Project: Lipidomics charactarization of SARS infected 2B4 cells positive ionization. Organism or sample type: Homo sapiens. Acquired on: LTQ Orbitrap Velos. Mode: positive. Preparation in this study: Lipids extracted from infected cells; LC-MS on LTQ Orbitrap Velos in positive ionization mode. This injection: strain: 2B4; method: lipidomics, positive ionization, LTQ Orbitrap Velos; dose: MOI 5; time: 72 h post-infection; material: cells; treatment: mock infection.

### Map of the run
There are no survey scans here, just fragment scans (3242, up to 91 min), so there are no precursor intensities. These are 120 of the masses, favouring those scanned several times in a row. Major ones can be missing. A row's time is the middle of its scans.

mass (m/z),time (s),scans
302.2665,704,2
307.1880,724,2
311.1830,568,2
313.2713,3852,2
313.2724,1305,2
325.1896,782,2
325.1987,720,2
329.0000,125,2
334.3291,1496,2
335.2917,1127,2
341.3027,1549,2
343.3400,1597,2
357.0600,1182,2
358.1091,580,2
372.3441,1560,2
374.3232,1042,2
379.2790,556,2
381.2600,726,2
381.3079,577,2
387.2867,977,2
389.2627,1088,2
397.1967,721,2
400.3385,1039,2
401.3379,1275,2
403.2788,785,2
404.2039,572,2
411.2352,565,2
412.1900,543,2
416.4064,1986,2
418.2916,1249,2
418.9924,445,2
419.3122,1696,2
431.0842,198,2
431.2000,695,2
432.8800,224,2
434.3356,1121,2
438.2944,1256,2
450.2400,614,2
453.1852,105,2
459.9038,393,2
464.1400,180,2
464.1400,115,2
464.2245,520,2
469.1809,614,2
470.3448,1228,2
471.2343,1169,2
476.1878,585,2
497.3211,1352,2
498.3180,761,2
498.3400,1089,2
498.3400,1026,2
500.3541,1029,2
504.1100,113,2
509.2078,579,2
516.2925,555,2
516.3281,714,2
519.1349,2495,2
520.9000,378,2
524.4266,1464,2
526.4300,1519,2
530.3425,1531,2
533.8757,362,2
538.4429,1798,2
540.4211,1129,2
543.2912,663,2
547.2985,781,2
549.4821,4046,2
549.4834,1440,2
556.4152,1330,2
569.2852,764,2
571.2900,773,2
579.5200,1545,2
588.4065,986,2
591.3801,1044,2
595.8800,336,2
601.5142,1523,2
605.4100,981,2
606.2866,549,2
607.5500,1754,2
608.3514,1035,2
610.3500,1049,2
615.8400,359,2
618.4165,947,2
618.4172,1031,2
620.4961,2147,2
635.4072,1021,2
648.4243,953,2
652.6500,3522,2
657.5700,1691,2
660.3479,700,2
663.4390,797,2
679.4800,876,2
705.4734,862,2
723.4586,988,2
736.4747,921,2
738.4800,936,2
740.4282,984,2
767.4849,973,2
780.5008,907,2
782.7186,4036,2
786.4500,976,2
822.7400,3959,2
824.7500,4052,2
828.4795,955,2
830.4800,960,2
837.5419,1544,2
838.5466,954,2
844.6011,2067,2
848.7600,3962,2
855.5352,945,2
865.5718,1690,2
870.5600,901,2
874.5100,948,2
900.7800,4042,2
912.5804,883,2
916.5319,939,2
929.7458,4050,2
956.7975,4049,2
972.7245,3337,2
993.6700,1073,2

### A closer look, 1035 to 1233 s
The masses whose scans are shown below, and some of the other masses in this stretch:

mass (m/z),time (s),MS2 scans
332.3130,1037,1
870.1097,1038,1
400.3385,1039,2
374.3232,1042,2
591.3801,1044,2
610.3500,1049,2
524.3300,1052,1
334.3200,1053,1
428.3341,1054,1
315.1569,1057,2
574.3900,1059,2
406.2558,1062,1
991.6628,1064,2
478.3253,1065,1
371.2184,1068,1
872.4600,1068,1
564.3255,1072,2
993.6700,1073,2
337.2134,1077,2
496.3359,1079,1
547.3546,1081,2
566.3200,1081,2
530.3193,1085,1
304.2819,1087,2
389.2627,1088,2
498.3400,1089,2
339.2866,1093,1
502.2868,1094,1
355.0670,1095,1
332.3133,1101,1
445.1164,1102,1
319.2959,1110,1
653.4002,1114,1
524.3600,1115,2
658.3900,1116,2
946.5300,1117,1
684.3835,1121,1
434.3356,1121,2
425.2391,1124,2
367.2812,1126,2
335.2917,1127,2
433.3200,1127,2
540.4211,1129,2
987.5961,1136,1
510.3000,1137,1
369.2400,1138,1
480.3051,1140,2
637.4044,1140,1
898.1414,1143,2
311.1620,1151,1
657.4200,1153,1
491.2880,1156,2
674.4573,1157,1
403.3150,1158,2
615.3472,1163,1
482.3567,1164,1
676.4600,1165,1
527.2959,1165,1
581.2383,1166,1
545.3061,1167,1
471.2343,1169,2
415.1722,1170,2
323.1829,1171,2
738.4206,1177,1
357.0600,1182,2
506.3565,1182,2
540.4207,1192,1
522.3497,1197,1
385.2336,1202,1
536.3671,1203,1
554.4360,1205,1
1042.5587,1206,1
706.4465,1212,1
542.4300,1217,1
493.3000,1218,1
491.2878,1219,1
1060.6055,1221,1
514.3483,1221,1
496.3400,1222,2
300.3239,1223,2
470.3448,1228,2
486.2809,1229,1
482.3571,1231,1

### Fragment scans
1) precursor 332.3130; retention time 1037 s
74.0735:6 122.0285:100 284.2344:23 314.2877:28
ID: Ion formula C19H42NO3+; adduct and structure open. A better scan would help confirm this. Some main peaks are unassigned, so the spectrum may be mixed.

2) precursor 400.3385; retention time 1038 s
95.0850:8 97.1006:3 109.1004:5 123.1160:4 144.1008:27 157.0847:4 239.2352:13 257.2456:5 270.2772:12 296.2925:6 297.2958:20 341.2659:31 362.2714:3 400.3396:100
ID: Ion formula C23H46NO4+; adduct and structure open.
Peak formulas, by exact mass: 400.3396: C23H46NO4+ (precursor); 341.2659: C20H37O4+ loss of C3H9N; 296.2925: C19H38NO+; 270.2772: C17H36NO+; 257.2456: C16H33O2+; 239.2352: C16H31O+; 157.0847: C8H13O3+; 144.1008: C7H14NO2+; 123.1160: C9H15+; 109.1004: C8H13+; 97.1006: C7H13+; 95.0850: C7H11+

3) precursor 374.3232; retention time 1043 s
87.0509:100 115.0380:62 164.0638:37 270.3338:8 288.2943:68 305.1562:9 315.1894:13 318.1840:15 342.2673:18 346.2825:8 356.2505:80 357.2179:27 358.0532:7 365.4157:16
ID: Tentative composition C21H44NO4+. A better scan would help confirm this. Some main peaks are unassigned, so the spectrum may be mixed.

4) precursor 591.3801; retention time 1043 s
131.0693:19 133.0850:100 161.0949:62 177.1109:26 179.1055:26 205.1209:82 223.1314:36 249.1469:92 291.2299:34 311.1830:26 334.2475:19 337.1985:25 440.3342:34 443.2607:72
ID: Ranked ion formulas (unconfirmed): C29H55N2O10+, score 0.12.

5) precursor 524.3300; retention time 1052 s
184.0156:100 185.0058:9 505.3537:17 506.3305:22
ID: Ranked ion formulas (unconfirmed): C25H51NO8P+, score 0.22.

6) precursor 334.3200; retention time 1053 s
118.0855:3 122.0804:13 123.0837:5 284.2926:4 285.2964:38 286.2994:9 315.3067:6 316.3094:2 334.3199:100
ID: Low-mass fragments fit 122.0804 C4H12NO3+, 118.0855 C5H12NO2+.

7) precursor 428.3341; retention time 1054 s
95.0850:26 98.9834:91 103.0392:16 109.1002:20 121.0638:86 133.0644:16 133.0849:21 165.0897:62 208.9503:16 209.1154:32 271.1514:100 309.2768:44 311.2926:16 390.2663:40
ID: C24H46NO5+; most likely C24H42O5 as [M+NH4]+. No structure assigned.
Peak formulas, by exact mass: 311.2926: C20H39O2+; 309.2768: C20H37O2+; 271.1514: C14H23O5+; 209.1154: C12H17O3+; 165.0897: C10H13O2+; 133.0644: C9H9O+; 121.0638: C8H9O+; 109.1002: C8H13+; 103.0392: C4H7O3+; 95.0850: C7H11+

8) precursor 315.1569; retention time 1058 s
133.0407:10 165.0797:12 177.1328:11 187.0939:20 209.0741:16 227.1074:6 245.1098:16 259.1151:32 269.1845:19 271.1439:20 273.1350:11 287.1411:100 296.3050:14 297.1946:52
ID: Tentative composition C19H23O4+. A better scan would help confirm this.

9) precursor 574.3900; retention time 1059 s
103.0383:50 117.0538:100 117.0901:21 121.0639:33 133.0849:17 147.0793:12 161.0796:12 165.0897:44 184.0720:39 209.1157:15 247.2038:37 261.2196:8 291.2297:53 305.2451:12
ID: Low-mass fragments fit 117.0538 C5H9O3+, 103.0383 C4H7O3+. Ranked ion formulas (unconfirmed): C30H56NO9+, score 0.48.

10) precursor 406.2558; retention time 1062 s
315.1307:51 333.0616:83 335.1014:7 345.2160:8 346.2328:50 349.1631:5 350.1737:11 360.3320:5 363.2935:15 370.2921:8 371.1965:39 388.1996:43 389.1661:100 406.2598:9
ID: Tentative composition C23H36NO5+. A better scan would help confirm this. Some main peaks are unassigned, so the spectrum may be mixed.

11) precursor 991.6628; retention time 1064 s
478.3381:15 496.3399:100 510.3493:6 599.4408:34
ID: Ion formula C48H101N2O14P2+; adduct and structure open. A better scan would help confirm this.
Peak formulas, by exact mass: 599.4408: C29H63N2O10+; 510.3493: C25H53NO7P+; 496.3399: C31H46NO4+

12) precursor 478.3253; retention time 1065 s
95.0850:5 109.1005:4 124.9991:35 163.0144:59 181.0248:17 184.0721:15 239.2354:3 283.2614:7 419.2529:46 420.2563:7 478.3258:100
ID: Likely the lipid LPC O-16:2 (C24H48NO6P, [M+H]+).
Peak formulas, by exact mass: 478.3258: C24H49NO6P+ (precursor); 419.2529: C21H40O6P+ loss of C3H9N; 283.2614: C18H35O2+; 239.2354: C16H31O+; 184.0721: C5H15NO4P+; 181.0248: C5H10O5P+; 163.0144: C5H8O4P+; 124.9991: C2H6O4P+; 109.1005: C8H13+; 95.0850: C7H11+

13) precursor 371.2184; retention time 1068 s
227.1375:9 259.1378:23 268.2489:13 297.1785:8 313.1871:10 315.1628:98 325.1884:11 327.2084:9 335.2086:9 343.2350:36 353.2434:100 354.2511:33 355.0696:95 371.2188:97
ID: Tentative composition C23H31O4+. A better scan would help confirm this. Some main peaks are unassigned, so the spectrum may be mixed.

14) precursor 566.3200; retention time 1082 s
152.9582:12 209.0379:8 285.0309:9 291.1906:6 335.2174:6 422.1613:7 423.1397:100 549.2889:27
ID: Ranked ion formulas (unconfirmed): C28H50NNaO7P+, score 0.21.

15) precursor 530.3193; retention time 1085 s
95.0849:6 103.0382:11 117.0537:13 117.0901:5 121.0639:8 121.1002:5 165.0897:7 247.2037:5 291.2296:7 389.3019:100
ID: Fragments are those of a lysophosphatidylethanolamine. Mass fits LPE 22:4, C27H48NO7P, as [M+H]+.
Peak formulas, by exact mass: 389.3019: C25H41O3+; 291.2296: C19H31O2+; 247.2037: C17H27O+; 165.0897: C10H13O2+; 121.1002: C9H13+; 121.0639: C8H9O+; 117.0901: C6H13O2+; 117.0537: C5H9O3+; 103.0382: C4H7O3+; 95.0849: C7H11+

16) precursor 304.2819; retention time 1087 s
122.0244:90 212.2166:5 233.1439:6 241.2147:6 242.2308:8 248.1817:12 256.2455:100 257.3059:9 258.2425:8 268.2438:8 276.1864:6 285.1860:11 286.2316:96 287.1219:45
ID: Tentative composition C17H38NO3+. A better scan would help confirm this.

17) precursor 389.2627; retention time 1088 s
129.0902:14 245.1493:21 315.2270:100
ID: Ranked ion formulas (unconfirmed): C19H37N2O6+, score 0.22.

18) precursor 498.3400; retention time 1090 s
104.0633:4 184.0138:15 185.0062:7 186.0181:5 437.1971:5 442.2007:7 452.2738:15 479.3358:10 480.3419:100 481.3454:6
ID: Tentative composition C27H48NO7+. A better scan would help confirm this. Some main peaks are unassigned, so the spectrum may be mixed.

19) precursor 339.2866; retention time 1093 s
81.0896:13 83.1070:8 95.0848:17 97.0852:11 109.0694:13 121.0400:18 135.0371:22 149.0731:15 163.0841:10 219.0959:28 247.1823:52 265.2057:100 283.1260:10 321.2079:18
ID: Tentative composition C21H39O3+. A better scan would help confirm this. Some main peaks are unassigned, so the spectrum may be mixed.

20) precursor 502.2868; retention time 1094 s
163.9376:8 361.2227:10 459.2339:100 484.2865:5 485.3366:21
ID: Likely the lipid LPE 18:1 (C23H46NO7P, [M+Na]+). A better scan would help confirm this.

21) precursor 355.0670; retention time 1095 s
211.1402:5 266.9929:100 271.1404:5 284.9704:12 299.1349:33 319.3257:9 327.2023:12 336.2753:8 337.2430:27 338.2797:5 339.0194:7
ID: Likely siloxane background ion. A better scan would help confirm this.

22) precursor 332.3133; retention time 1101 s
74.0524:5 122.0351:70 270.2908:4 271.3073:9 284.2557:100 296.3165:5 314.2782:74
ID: Tentative composition C19H42NO3+. A better scan would help confirm this.
Peak formulas, by exact mass: 284.2557: C17H34NO2+

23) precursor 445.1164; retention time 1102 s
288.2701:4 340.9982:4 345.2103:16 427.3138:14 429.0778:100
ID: Likely siloxane background ion. A better scan would help confirm this.

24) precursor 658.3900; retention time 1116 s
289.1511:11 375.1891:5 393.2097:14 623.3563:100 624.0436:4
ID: C37H56NO9+; most likely C37H52O9 as [M+NH4]+. No structure assigned. Class: Benzene and substituted derivatives. A better scan would help confirm this.
Peak formulas, by exact mass: 623.3563: C37H51O8+ loss of H2O + NH3; 393.2097: C18H33O9+

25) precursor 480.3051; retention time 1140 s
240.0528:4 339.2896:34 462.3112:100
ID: Lipid: LPE 18:1 (C23H46NO7P, [M+H]+).

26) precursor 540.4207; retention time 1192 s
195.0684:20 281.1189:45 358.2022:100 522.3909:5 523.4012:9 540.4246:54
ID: Tentative composition C31H58NO6+. A better scan would help confirm this.

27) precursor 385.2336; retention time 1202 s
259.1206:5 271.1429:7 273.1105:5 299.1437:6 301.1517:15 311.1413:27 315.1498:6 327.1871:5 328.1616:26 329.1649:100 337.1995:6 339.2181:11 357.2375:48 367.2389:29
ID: Tentative composition C24H33O4+. A better scan would help confirm this. Some main peaks are unassigned, so the spectrum may be mixed.

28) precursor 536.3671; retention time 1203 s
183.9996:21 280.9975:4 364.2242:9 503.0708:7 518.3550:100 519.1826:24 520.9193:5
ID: Tentatively the lipid LPC 19:1 (C27H54NO7P, [M+H]+). A better scan would help confirm this.
Peak formulas, by exact mass: 518.3550: C27H53NO6P+ loss of H2O; 364.2242: C17H35NO5P+; 183.9996: C3H7NO6P+

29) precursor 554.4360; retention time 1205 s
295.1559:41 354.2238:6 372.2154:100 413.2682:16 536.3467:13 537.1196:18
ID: Ion formula C32H60NO6+; adduct and structure open. A better scan would help confirm this. Some main peaks are unassigned, so the spectrum may be mixed.

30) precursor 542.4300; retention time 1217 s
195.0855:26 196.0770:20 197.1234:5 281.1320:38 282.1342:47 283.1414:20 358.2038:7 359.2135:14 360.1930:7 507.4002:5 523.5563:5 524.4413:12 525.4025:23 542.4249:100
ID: Mass differences fit NH3 to 525.4025.

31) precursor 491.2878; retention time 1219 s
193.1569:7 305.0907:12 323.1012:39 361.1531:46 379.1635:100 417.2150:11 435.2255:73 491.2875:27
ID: C28H44O5P+; most likely C28H43O5P as [M+H]+. No structure assigned.
Peak formulas, by exact mass: 491.2875: C28H44O5P+ (precursor); 435.2255: C24H36O5P+ loss of C4H8; 417.2150: C24H34O4P+ loss of C4H10O; 379.1635: C20H28O5P+; 361.1531: C20H26O4P+; 323.1012: C16H20O5P+; 305.0907: C16H18O4P+; 193.1569: C13H21O+

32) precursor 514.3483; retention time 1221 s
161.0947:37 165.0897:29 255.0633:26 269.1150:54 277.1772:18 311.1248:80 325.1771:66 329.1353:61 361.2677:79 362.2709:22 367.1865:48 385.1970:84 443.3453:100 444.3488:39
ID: C31H48NO5+; most likely C31H44O5 as [M+NH4]+. No structure assigned.
Peak formulas, by exact mass: 385.1970: C23H29O5+; 329.1353: C19H21O5+; 325.1771: C21H25O3+; 277.1772: C17H25O3+; 269.1150: C17H17O3+; 255.0633: C15H11O4+; 165.0897: C10H13O2+; 161.0947: C11H13O+

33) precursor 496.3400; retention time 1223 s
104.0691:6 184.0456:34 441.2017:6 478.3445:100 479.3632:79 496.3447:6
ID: Tentative composition C31H46NO4+. This ion alone may not settle the call. Some main peaks are unassigned, so the spectrum may be mixed.

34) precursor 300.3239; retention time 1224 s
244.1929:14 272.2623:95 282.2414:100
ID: Ion formula C19H42NO+; adduct and structure open. A better scan would help confirm this. Some main peaks are unassigned, so the spectrum may be mixed.

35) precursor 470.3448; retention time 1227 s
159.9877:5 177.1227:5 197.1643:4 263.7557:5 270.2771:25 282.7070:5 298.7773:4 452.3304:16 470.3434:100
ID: Tentative composition C26H48NO6+.

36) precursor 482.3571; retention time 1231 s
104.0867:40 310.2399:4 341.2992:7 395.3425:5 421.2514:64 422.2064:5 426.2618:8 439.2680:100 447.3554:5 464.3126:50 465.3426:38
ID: Tentative composition C24H53NO6P+. A better scan would help confirm this. Some main peaks are unassigned, so the spectrum may be mixed.

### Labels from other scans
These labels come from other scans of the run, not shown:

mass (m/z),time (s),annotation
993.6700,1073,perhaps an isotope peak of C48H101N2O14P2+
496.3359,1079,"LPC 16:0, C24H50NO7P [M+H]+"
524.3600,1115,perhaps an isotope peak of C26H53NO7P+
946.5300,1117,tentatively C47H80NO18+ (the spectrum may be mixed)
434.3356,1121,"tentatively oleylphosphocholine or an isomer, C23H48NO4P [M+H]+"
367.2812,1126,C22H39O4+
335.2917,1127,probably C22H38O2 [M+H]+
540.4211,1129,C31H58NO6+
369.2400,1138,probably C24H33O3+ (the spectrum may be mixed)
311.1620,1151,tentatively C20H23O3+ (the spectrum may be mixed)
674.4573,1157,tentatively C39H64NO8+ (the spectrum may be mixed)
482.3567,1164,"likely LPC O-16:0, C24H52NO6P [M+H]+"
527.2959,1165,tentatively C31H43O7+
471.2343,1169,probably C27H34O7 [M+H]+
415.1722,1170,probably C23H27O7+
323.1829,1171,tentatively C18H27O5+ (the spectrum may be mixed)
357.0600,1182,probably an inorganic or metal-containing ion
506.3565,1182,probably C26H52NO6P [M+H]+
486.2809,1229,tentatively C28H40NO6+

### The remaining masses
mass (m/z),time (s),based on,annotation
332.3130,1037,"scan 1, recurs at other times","probably C19H42NO3+ (the spectrum may be mixed) (perhaps background, or a peak's tail)"
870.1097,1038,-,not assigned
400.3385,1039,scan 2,C23H46NO4+
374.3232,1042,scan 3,tentatively C21H44NO4+ (the spectrum may be mixed)
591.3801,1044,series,"likely a PEG-type polymer or detergent, in a series with steps of C2H4O"
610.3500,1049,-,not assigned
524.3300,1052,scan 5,not assigned
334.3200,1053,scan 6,not assigned
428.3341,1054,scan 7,probably C24H42O5 [M+NH4]+
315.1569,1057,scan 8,tentatively C19H23O4+
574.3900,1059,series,"likely a PEG-type polymer or detergent, in a series with steps of C2H4O"
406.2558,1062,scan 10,tentatively C23H36NO5+ (the spectrum may be mixed)
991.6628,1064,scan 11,probably C48H101N2O14P2+
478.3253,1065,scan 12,"likely LPC O-16:2, C24H48NO6P [M+H]+"
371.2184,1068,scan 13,tentatively C23H31O4+ (the spectrum may be mixed)
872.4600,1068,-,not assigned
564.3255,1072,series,"likely a PEG-type polymer or detergent, in a series with steps of C2H4O"
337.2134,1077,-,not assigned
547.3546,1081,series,"likely a PEG-type polymer or detergent, in a series with steps of C2H4O"
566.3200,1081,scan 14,not assigned
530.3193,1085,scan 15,"LPE 22:4, C27H48NO7P [M+H]+"
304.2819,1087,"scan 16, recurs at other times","tentatively C17H38NO3+ (perhaps background, or a peak's tail)"
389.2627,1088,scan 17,not assigned
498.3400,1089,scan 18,tentatively C27H48NO7+ (the spectrum may be mixed)
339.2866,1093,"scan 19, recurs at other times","tentatively C21H39O3+ (the spectrum may be mixed) (perhaps background, or a peak's tail)"
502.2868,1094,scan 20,"likely LPE 18:1, C23H46NO7P [M+Na]+"
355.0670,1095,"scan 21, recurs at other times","probably a siloxane background ion (perhaps background, or a peak's tail)"
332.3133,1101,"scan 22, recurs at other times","tentatively C19H42NO3+ (perhaps background, or a peak's tail)"
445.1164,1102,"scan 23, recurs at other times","probably a siloxane background ion (perhaps background, or a peak's tail)"
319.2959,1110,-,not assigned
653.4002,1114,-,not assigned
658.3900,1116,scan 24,probably C37H52O9 [M+NH4]+
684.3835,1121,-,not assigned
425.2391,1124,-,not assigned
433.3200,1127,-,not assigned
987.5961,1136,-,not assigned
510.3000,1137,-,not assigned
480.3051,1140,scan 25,"LPE 18:1, C23H46NO7P [M+H]+"
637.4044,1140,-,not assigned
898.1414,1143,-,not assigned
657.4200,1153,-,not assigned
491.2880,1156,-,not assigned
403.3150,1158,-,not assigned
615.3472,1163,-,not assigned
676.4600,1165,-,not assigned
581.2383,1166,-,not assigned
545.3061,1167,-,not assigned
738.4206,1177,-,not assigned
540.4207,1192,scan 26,tentatively C31H58NO6+
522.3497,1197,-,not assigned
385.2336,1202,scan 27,tentatively C24H33O4+ (the spectrum may be mixed)
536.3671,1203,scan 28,"tentatively LPC 19:1, C27H54NO7P [M+H]+"
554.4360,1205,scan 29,probably C32H60NO6+ (the spectrum may be mixed)
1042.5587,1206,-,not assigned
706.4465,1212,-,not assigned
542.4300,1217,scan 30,not assigned
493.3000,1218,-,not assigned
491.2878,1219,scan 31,probably C28H43O5P [M+H]+
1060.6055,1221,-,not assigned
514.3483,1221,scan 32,probably C31H44O5 [M+NH4]+
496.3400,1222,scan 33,tentatively C31H46NO4+ (the spectrum may be mixed)
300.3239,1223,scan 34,probably C19H42NO+ (the spectrum may be mixed)
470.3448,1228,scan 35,tentatively C26H48NO6+
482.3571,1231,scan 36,tentatively C24H53NO6P+ (the spectrum may be mixed)